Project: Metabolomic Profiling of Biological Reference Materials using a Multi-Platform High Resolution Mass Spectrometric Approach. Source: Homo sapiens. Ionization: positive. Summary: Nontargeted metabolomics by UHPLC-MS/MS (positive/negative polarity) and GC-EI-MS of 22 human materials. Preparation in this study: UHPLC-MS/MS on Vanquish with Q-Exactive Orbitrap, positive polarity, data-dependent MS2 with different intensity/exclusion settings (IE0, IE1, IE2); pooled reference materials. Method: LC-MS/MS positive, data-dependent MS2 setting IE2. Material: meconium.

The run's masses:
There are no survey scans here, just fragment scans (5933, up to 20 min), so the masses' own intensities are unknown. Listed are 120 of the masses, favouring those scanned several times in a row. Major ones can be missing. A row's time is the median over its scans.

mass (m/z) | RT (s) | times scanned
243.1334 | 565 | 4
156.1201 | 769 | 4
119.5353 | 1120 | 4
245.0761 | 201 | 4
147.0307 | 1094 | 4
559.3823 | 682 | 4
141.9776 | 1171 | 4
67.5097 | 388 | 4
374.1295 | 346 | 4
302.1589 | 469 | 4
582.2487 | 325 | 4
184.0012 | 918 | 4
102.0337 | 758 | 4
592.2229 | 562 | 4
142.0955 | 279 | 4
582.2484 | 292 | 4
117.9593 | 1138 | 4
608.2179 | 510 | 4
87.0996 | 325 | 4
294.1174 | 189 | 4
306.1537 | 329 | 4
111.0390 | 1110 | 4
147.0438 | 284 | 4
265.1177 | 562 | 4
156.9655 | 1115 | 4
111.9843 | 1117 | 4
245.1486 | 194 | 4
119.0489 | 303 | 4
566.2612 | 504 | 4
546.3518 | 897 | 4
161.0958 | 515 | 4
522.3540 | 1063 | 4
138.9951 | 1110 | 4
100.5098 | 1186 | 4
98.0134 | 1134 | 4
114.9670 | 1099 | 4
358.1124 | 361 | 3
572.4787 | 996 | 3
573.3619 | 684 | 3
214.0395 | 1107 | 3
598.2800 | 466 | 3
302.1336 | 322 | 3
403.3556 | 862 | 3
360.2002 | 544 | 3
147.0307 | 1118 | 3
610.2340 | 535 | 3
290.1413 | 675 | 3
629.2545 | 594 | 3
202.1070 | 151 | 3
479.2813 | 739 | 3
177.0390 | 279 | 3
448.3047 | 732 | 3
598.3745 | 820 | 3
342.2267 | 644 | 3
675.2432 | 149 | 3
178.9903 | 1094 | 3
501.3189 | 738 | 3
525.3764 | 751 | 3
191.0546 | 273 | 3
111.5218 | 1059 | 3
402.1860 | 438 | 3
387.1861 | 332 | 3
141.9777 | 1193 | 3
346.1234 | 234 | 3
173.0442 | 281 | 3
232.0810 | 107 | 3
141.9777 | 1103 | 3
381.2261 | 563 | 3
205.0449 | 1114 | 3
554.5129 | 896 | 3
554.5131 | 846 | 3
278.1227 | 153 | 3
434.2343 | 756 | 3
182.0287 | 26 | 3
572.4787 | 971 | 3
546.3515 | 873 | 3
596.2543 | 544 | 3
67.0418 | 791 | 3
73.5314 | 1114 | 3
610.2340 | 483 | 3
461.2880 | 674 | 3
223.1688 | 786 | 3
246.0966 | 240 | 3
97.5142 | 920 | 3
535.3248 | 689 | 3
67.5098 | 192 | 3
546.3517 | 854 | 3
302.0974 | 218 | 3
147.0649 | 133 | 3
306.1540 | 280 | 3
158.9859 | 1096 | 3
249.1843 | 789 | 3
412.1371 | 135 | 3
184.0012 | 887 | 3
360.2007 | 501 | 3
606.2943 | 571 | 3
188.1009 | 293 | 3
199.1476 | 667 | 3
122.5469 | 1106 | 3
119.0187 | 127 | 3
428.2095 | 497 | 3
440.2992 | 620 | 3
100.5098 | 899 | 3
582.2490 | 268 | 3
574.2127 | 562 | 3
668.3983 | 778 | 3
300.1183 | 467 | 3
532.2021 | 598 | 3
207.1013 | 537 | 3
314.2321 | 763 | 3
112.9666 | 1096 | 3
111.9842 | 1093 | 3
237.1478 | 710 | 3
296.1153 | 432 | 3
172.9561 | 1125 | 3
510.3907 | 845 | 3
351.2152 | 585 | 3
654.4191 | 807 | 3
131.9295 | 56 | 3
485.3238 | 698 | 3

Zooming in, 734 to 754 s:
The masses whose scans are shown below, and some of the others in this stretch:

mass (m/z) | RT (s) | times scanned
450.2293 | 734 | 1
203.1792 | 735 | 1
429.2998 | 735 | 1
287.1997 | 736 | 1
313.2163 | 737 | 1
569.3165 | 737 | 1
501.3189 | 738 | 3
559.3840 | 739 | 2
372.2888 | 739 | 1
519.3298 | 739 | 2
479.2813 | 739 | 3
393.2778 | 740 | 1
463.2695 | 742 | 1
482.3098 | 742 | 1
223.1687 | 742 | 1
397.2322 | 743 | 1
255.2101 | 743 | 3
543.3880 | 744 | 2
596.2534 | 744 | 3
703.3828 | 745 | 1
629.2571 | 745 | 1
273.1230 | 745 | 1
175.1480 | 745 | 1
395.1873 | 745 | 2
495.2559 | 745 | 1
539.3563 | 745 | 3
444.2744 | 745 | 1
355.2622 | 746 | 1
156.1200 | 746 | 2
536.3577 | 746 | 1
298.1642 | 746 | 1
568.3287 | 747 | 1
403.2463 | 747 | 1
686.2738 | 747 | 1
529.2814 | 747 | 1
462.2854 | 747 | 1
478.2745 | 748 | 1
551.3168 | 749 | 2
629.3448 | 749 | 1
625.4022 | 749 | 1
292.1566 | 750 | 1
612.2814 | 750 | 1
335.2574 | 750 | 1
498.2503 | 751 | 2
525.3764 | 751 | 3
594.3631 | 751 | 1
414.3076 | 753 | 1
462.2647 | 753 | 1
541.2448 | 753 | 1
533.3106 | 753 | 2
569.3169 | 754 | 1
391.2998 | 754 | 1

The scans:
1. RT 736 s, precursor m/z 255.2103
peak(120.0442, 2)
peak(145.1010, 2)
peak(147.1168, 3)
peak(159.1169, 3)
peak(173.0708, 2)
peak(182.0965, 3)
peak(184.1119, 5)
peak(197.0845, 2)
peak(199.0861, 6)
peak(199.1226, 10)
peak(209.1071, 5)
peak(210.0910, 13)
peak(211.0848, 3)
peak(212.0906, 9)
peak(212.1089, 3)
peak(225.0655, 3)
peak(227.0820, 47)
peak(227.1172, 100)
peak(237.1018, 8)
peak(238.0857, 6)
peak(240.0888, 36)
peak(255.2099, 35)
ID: Ion formula C19H27+; adduct and structure open. This scan alone may not settle the call.

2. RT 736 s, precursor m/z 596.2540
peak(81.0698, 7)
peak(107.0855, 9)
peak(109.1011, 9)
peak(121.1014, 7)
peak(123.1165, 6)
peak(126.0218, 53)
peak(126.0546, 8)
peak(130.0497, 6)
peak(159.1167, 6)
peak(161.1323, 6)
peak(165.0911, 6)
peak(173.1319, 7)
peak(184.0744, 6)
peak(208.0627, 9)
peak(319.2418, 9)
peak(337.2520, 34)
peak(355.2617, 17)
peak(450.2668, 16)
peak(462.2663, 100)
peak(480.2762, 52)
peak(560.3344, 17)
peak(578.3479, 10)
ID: Likely formula C26H45NO10S2 ([M+H]+, ion C26H46NO10S2+). Class: Steroids and steroid derivatives.
Assigned peaks: 81.0698 C6H9+; 107.0855 C8H11+; 109.1011 C8H13+; 121.1014 C9H13+; 123.1165 C9H15+; 126.0218 C2H8NO3S+; 126.0546 C6H8NO2+; 130.0497 C5H8NO3+; 159.1167 C12H15+; 161.1323 C12H17+; 165.0911 C10H13O2+; 173.1319 C13H17+; 208.0627 C7H14NO4S+; 319.2418 C24H31+; 337.2520 C24H33O+; 355.2617 C24H35O2+; 450.2668 C25H40NO4S+
Chance of each structure for C26H45NO10S2 [M+H]+: CC(CCC(=O)NCCS(=O)(=O)O)C1CCC2C3C(OS(=O)(=O)O)C(O)C4CC(O)CCC4(C)C3CCC12C, p=0.13; something else, p=0.87

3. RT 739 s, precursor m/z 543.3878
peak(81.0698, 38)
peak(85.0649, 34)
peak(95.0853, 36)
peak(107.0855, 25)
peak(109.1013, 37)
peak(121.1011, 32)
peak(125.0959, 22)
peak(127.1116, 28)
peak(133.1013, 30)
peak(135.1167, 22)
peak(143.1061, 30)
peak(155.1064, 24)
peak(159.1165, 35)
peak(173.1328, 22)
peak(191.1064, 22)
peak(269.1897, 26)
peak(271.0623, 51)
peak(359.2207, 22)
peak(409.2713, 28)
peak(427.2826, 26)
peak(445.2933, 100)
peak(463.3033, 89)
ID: Likely formula C30H54O8 ([M+H]+, ion C30H55O8+).
Assigned peaks: 81.0698 C6H9+; 85.0649 C5H9O+; 95.0853 C7H11+; 107.0855 C8H11+; 109.1013 C8H13+; 121.1011 C9H13+; 125.0959 C8H13O+; 127.1116 C8H15O+; 133.1013 C10H13+; 135.1167 C10H15+; 143.1061 C8H15O2+; 155.1064 C9H15O2+; 159.1165 C12H15+; 173.1328 C13H17+; 191.1064 C12H15O2+; 269.1897 C19H25O+; 427.2826 C27H39O4+; 445.2933 C27H41O5+; 463.3033 C27H43O6+

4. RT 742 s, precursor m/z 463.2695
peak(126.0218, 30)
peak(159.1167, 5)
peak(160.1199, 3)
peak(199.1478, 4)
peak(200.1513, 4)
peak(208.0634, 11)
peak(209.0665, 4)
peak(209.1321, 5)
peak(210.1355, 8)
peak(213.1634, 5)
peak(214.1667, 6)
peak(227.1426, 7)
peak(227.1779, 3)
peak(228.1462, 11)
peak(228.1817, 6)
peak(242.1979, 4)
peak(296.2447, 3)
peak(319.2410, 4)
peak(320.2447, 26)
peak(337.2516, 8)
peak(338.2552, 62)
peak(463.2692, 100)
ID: Ion formula probably C26H39O7+. This scan alone may not settle the call. Much of the strong signal is not assigned to this ion.

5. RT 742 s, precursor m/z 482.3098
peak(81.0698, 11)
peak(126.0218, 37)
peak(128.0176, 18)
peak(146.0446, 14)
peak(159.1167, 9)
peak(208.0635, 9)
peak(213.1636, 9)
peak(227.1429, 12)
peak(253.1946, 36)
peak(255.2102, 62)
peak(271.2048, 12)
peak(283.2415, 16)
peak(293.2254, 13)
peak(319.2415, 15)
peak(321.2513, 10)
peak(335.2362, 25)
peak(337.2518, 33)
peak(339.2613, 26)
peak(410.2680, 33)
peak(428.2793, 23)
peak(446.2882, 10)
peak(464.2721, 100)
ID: Losses from the precursor: 3 H2O to 428.2793. Fragments with one fitting formula: 159.1167 C12H15+, 146.0446 C5H8NO4+, 81.0698 C6H9+. Formula: undetermined. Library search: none.

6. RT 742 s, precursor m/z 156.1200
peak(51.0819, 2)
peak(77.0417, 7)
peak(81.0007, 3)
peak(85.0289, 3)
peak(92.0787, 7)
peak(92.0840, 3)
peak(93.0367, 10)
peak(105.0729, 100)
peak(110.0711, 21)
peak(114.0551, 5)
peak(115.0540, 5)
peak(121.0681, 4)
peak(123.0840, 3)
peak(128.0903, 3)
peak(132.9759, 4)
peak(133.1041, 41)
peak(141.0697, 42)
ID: Formula: undetermined. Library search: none.

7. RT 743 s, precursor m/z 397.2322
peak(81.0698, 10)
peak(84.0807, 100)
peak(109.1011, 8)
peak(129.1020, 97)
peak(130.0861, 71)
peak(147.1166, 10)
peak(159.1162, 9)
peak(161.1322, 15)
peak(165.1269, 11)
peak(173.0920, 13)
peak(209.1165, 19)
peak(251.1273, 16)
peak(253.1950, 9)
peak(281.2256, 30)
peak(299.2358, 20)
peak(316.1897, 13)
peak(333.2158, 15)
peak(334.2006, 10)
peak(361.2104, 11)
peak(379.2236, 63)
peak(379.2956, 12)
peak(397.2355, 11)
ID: Likely formula C20H32N2O6 ([M+H]+, ion C20H33N2O6+).
Assigned peaks: 81.0698 C6H9+; 84.0807 C5H10N+; 109.1011 C8H13+; 129.1020 C6H13N2O+; 130.0861 C6H12NO2+; 147.1166 C11H15+; 159.1162 C12H15+; 161.1322 C12H17+; 165.1269 C11H17O+; 173.0920 C7H13N2O3+; 209.1165 C12H17O3+; 251.1273 C14H19O4+; 253.1950 C19H25+; 316.1897 C19H26NO3+; 333.2158 C19H29N2O3+; 334.2006 C19H28NO4+; 361.2104 C20H29N2O4+; 379.2236 C20H31N2O5+; 397.2355 C20H33N2O6+ precursor

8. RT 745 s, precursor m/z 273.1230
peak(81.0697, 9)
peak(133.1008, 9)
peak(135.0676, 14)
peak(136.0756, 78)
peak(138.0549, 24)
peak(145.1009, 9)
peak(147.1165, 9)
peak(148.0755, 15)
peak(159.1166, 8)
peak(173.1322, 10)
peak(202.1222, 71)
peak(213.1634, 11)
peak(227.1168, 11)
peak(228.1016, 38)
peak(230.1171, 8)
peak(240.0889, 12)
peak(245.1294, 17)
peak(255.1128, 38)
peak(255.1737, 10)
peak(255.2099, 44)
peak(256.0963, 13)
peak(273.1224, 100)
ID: Likely formula C15H16N2O3 ([M+H]+, ion C15H17N2O3+).
Assigned peaks: 81.0697 C6H9+; 133.1008 C10H13+; 135.0676 C8H9NO+•; 136.0756 C8H10NO+; 138.0549 C7H8NO2+; 145.1009 C11H13+; 147.1165 C11H15+; 148.0755 C9H10NO+; 159.1166 C12H15+; 173.1322 C13H17+; 202.1222 C13H16NO+; 227.1168 C14H15N2O+; 228.1016 C14H14NO2+; 230.1171 C14H16NO2+; 240.0889 C14H12N2O2+•; 255.1128 C15H15N2O2+; 256.0963 C15H14NO3+; 273.1224 C15H17N2O3+ precursor

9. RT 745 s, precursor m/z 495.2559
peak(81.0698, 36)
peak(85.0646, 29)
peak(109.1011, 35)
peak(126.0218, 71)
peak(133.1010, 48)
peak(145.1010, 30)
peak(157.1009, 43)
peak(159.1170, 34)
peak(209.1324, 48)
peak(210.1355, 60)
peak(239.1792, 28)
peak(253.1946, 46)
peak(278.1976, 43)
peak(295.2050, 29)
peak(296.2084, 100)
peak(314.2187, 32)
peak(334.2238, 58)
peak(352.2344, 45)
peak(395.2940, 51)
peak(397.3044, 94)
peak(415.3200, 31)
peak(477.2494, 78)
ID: Fragments with one fitting formula: 159.1170 C12H15+, 157.1009 C12H13+, 145.1010 C11H13+, 133.1010 C10H13+, 109.1011 C8H13+, 85.0646 C5H9O+, 81.0698 C6H9+. Formula: undetermined. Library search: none.

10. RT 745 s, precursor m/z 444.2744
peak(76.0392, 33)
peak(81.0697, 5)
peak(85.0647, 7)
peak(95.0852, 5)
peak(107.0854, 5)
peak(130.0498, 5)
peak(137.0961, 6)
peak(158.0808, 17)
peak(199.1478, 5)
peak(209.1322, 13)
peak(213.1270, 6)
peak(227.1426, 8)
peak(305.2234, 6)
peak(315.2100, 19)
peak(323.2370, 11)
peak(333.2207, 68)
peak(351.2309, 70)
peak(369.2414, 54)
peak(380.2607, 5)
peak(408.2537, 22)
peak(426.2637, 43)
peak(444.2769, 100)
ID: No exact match. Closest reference: glycohyocholic acid, CC(CCC(=O)NCC(=O)O)C1CCC2C3C(O)C(O)C4CC(O)CCC4(C)C3CCC12C ([M+H-H2O]+ 448.3057), shifted by -4.0313 (-H4). That gives C26H38NO5+. The link is tentative.
Assigned peaks: 76.0392 C2H6NO2+; 81.0697 C6H9+; 85.0647 C5H9O+; 95.0852 C7H11+; 107.0854 C8H11+; 158.0808 C7H12NO3+; 199.1478 C15H19+; 209.1322 C16H17+; 227.1426 C16H19O+; 315.2100 C24H27+; 333.2207 C24H29O+; 351.2309 C24H31O2+; 369.2414 C24H33O3+; 408.2537 C26H34NO3+; 426.2637 C26H36NO4+; 444.2769 C26H38NO5+ precursor

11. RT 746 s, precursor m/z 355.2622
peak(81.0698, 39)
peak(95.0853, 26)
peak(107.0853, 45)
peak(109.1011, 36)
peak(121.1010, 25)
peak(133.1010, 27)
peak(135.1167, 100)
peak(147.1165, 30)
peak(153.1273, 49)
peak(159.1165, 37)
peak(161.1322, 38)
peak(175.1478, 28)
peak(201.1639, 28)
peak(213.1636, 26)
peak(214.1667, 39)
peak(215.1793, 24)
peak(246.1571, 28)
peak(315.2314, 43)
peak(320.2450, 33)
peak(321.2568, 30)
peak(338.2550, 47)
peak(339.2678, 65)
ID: Ion formula C24H35O2+; adduct and structure open.
Assigned peaks: 81.0698 C6H9+; 95.0853 C7H11+; 107.0853 C8H11+; 109.1011 C8H13+; 121.1010 C9H13+; 133.1010 C10H13+; 135.1167 C10H15+; 147.1165 C11H15+; 153.1273 C10H17O+; 159.1165 C12H15+; 161.1322 C12H17+; 175.1478 C13H19+; 201.1639 C15H21+; 213.1636 C16H21+; 215.1793 C16H23+; 315.2314 C21H31O2+

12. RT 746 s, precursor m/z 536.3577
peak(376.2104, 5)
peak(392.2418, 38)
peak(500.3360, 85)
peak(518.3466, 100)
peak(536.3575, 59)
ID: Likely formula C30H49NO7 ([M+H]+, ion C30H50NO7+).
Assigned peaks: 376.2104 C21H30NO5+; 392.2418 C22H34NO5+; 500.3360 C30H46NO5+; 518.3466 C30H48NO6+; 536.3575 C30H50NO7+ precursor
Chance of each structure for C30H49NO7 [M+H]+: Melearoride B, CCCC(O)CC1CCC(C)CCCCC(=O)N(C)C(Cc2ccc(OCC(O)C(C)(C)O)cc2)C(=O)O1, p=0.35; CNCCC(C)C(C)C(O)C1OC2CC3(O)C4=CC(=O)C5CC(O)C(O)CC5(C)C4CCC3(C)C2C1(C)O, p=0.08; something else, p=0.57

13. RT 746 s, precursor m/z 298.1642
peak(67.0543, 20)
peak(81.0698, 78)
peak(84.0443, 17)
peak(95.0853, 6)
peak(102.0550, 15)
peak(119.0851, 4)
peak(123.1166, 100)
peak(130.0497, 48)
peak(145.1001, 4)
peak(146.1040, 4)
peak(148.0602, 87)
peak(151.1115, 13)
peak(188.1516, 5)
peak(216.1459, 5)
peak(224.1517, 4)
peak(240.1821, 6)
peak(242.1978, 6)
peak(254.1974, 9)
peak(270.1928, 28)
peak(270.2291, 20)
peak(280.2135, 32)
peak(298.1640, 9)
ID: Likely formula C15H23NO5 ([M+H]+, ion C15H24NO5+). Class: Carboxylic acids and derivatives.
Assigned peaks: 67.0543 C5H7+; 81.0698 C6H9+; 84.0443 C4H6NO+; 95.0853 C7H11+; 102.0550 C4H8NO2+; 119.0851 C9H11+; 123.1166 C9H15+; 130.0497 C5H8NO3+; 148.0602 C5H10NO4+; 151.1115 C10H15O+; 298.1640 C15H24NO5+ precursor

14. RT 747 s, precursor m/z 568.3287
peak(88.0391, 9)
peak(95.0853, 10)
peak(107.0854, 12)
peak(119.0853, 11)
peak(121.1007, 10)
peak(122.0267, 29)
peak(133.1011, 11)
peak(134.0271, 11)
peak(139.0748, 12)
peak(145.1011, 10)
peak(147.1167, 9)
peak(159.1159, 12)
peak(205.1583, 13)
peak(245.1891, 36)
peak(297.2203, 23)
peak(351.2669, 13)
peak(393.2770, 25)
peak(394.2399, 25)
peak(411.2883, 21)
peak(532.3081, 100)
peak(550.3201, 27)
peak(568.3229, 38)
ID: Ion formula probably C30H50NO7S+.
Assigned peaks: 88.0391 C3H6NO2+; 95.0853 C7H11+; 107.0854 C8H11+; 119.0853 C9H11+; 121.1007 C9H13+; 122.0267 C3H8NO2S+; 133.1011 C10H13+; 134.0271 C4H8NO2S+; 139.0748 C8H11O2+; 145.1011 C11H13+; 147.1167 C11H15+; 159.1159 C12H15+; 205.1583 C14H21O+; 245.1891 C17H25O+; 297.2203 C21H29O+; 351.2669 C25H35O+; 393.2770 C27H37O2+; 394.2399 C22H36NO3S+; 411.2883 C27H39O3+; 532.3081 C30H46NO5S+; 550.3201 C30H48NO6S+; 568.3229 C30H50NO7S+ precursor

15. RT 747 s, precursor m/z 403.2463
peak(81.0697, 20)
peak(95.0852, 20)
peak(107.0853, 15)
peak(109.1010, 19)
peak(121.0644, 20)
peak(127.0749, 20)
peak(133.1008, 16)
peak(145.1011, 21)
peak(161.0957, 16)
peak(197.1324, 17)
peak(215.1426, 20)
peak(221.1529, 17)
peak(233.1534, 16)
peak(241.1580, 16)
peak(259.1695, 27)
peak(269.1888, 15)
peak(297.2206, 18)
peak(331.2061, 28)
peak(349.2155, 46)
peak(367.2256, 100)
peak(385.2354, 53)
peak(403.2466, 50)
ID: Likely formula C24H34O5 ([M+H]+, ion C24H35O5+).
Assigned peaks: 81.0697 C6H9+; 95.0852 C7H11+; 107.0853 C8H11+; 109.1010 C8H13+; 121.0644 C8H9O+; 127.0749 C7H11O2+; 133.1008 C10H13+; 145.1011 C11H13+; 161.0957 C11H13O+; 197.1324 C15H17+; 215.1426 C15H19O+; 221.1529 C14H21O2+; 233.1534 C15H21O2+; 241.1580 C17H21O+; 259.1695 C17H23O2+; 269.1888 C19H25O+; 297.2206 C21H29O+; 331.2061 C24H27O+; 349.2155 C24H29O2+; 367.2256 C24H31O3+; 385.2354 C24H33O4+; 403.2466 C24H35O5+ precursor

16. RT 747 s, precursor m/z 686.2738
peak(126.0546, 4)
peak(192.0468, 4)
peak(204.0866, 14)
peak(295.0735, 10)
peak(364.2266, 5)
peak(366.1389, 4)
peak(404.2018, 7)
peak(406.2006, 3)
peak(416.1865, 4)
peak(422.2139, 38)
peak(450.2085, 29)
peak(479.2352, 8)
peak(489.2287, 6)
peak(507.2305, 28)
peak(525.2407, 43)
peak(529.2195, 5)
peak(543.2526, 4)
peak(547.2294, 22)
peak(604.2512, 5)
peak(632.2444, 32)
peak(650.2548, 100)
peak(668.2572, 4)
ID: Losses from the precursor: 2 H2O to 650.2548, 3 H2O to 632.2444. Formula: undetermined. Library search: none.

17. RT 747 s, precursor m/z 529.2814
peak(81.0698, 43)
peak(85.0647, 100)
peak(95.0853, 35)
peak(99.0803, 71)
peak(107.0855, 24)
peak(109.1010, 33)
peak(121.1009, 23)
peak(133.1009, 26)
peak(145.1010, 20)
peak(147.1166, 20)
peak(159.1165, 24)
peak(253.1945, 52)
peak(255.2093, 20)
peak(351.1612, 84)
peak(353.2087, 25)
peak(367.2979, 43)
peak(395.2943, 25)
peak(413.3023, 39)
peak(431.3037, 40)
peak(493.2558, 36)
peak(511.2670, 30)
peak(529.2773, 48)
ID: Ion formula probably C27H45O8S+. Class: Steroids and steroid derivatives.
Assigned peaks: 81.0698 C6H9+; 85.0647 C5H9O+; 95.0853 C7H11+; 99.0803 C6H11O+; 107.0855 C8H11+; 109.1010 C8H13+; 121.1009 C9H13+; 133.1009 C10H13+; 145.1010 C11H13+; 147.1166 C11H15+; 159.1165 C12H15+; 253.1945 C19H25+; 351.1612 C19H27O4S+; 367.2979 C26H39O+; 529.2773 C27H45O8S+ precursor

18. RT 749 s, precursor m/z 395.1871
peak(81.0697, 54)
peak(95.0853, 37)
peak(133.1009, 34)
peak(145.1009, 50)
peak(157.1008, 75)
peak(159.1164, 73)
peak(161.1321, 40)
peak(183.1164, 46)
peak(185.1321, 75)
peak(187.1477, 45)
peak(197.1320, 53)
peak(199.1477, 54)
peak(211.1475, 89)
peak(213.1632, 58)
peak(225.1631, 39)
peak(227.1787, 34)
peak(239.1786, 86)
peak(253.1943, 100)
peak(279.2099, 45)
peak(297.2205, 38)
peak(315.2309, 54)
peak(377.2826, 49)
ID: Losses from the precursor: SO3 to 315.2309. Fragments with one fitting formula: 161.1321 C12H17+, 159.1164 C12H15+, 157.1008 C12H13+, 145.1009 C11H13+, 133.1009 C10H13+, 95.0853 C7H11+, 81.0697 C6H9+. Tentative formulas, best first: C21H31O5S+ 0.32. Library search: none.

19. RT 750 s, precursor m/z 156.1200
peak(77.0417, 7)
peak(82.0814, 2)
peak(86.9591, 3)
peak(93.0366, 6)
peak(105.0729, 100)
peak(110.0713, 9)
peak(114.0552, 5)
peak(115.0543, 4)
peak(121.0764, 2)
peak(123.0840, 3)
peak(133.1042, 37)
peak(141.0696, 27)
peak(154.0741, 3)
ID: Formula: undetermined. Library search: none.

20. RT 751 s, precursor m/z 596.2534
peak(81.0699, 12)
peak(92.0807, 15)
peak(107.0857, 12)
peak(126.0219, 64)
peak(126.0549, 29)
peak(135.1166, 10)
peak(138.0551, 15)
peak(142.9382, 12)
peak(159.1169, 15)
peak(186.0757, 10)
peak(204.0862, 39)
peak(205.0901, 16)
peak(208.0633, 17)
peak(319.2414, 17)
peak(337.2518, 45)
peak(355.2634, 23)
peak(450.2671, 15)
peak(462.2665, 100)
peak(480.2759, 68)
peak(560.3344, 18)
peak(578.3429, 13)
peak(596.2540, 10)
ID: Ion formula probably C26H46NO10S2+.
Assigned peaks: 81.0699 C6H9+; 107.0857 C8H11+; 126.0219 C2H8NO3S+; 126.0549 C6H8NO2+; 135.1166 C10H15+; 138.0551 C7H8NO2+; 159.1169 C12H15+; 186.0757 C8H12NO4+; 204.0862 C8H14NO5+; 208.0633 C7H14NO4S+; 319.2414 C24H31+; 337.2518 C24H33O+; 355.2634 C24H35O2+; 450.2671 C25H40NO4S+; 596.2540 C26H46NO10S2+ precursor

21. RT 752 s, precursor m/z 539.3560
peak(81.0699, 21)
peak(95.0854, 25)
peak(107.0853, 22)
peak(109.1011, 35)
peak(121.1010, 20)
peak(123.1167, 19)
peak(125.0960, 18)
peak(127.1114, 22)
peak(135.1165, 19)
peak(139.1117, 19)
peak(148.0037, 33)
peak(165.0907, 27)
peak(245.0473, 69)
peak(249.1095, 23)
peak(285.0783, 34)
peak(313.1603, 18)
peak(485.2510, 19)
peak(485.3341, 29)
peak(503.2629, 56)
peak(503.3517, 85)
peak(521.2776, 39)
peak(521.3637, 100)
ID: Ion formula probably C30H51O8+. This ion alone may not settle the call.
Assigned peaks: 81.0699 C6H9+; 95.0854 C7H11+; 107.0853 C8H11+; 109.1011 C8H13+; 121.1010 C9H13+; 123.1167 C9H15+; 125.0960 C8H13O+; 127.1114 C8H15O+; 135.1165 C10H15+; 139.1117 C9H15O+; 165.0907 C10H13O2+

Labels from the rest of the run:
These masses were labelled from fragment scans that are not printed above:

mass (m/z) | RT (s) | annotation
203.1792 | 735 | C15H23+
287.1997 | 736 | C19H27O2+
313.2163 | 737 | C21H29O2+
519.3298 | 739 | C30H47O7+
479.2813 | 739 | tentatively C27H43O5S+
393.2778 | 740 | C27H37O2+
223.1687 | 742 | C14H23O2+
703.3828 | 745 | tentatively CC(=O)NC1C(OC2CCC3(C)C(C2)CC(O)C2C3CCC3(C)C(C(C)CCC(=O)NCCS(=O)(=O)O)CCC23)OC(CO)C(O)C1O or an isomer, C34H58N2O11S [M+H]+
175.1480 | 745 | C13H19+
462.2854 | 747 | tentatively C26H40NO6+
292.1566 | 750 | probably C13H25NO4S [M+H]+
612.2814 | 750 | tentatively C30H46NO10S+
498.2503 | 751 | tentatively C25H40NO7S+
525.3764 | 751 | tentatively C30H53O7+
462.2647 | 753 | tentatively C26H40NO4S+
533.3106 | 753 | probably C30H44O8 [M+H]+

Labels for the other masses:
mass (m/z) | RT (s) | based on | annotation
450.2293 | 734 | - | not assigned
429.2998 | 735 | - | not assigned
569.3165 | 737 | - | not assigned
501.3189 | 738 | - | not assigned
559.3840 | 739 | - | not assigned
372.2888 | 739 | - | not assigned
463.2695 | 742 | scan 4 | tentatively C26H39O7+ (the spectrum may be mixed)
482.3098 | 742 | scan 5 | not assigned
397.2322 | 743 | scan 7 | probably C20H32N2O6 [M+H]+
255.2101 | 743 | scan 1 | probably C19H27+
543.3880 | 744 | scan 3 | probably C30H54O8 [M+H]+
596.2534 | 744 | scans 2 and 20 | probably C26H45NO10S2 [M+H]+
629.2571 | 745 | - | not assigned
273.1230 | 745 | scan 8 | probably C15H16N2O3 [M+H]+
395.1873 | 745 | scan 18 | not assigned
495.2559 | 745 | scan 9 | not assigned
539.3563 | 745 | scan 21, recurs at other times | tentatively C30H51O8+ (perhaps background, or a peak's tail)
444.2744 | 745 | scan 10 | C26H38NO5+
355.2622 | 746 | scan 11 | C24H35O2+
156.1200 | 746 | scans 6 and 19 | not assigned
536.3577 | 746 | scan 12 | probably C30H49NO7 [M+H]+
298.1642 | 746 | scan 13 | probably C15H23NO5 [M+H]+
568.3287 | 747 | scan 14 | tentatively C30H50NO7S+
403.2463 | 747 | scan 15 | probably C24H34O5 [M+H]+
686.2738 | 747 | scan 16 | not assigned
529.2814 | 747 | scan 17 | tentatively C27H45O8S+
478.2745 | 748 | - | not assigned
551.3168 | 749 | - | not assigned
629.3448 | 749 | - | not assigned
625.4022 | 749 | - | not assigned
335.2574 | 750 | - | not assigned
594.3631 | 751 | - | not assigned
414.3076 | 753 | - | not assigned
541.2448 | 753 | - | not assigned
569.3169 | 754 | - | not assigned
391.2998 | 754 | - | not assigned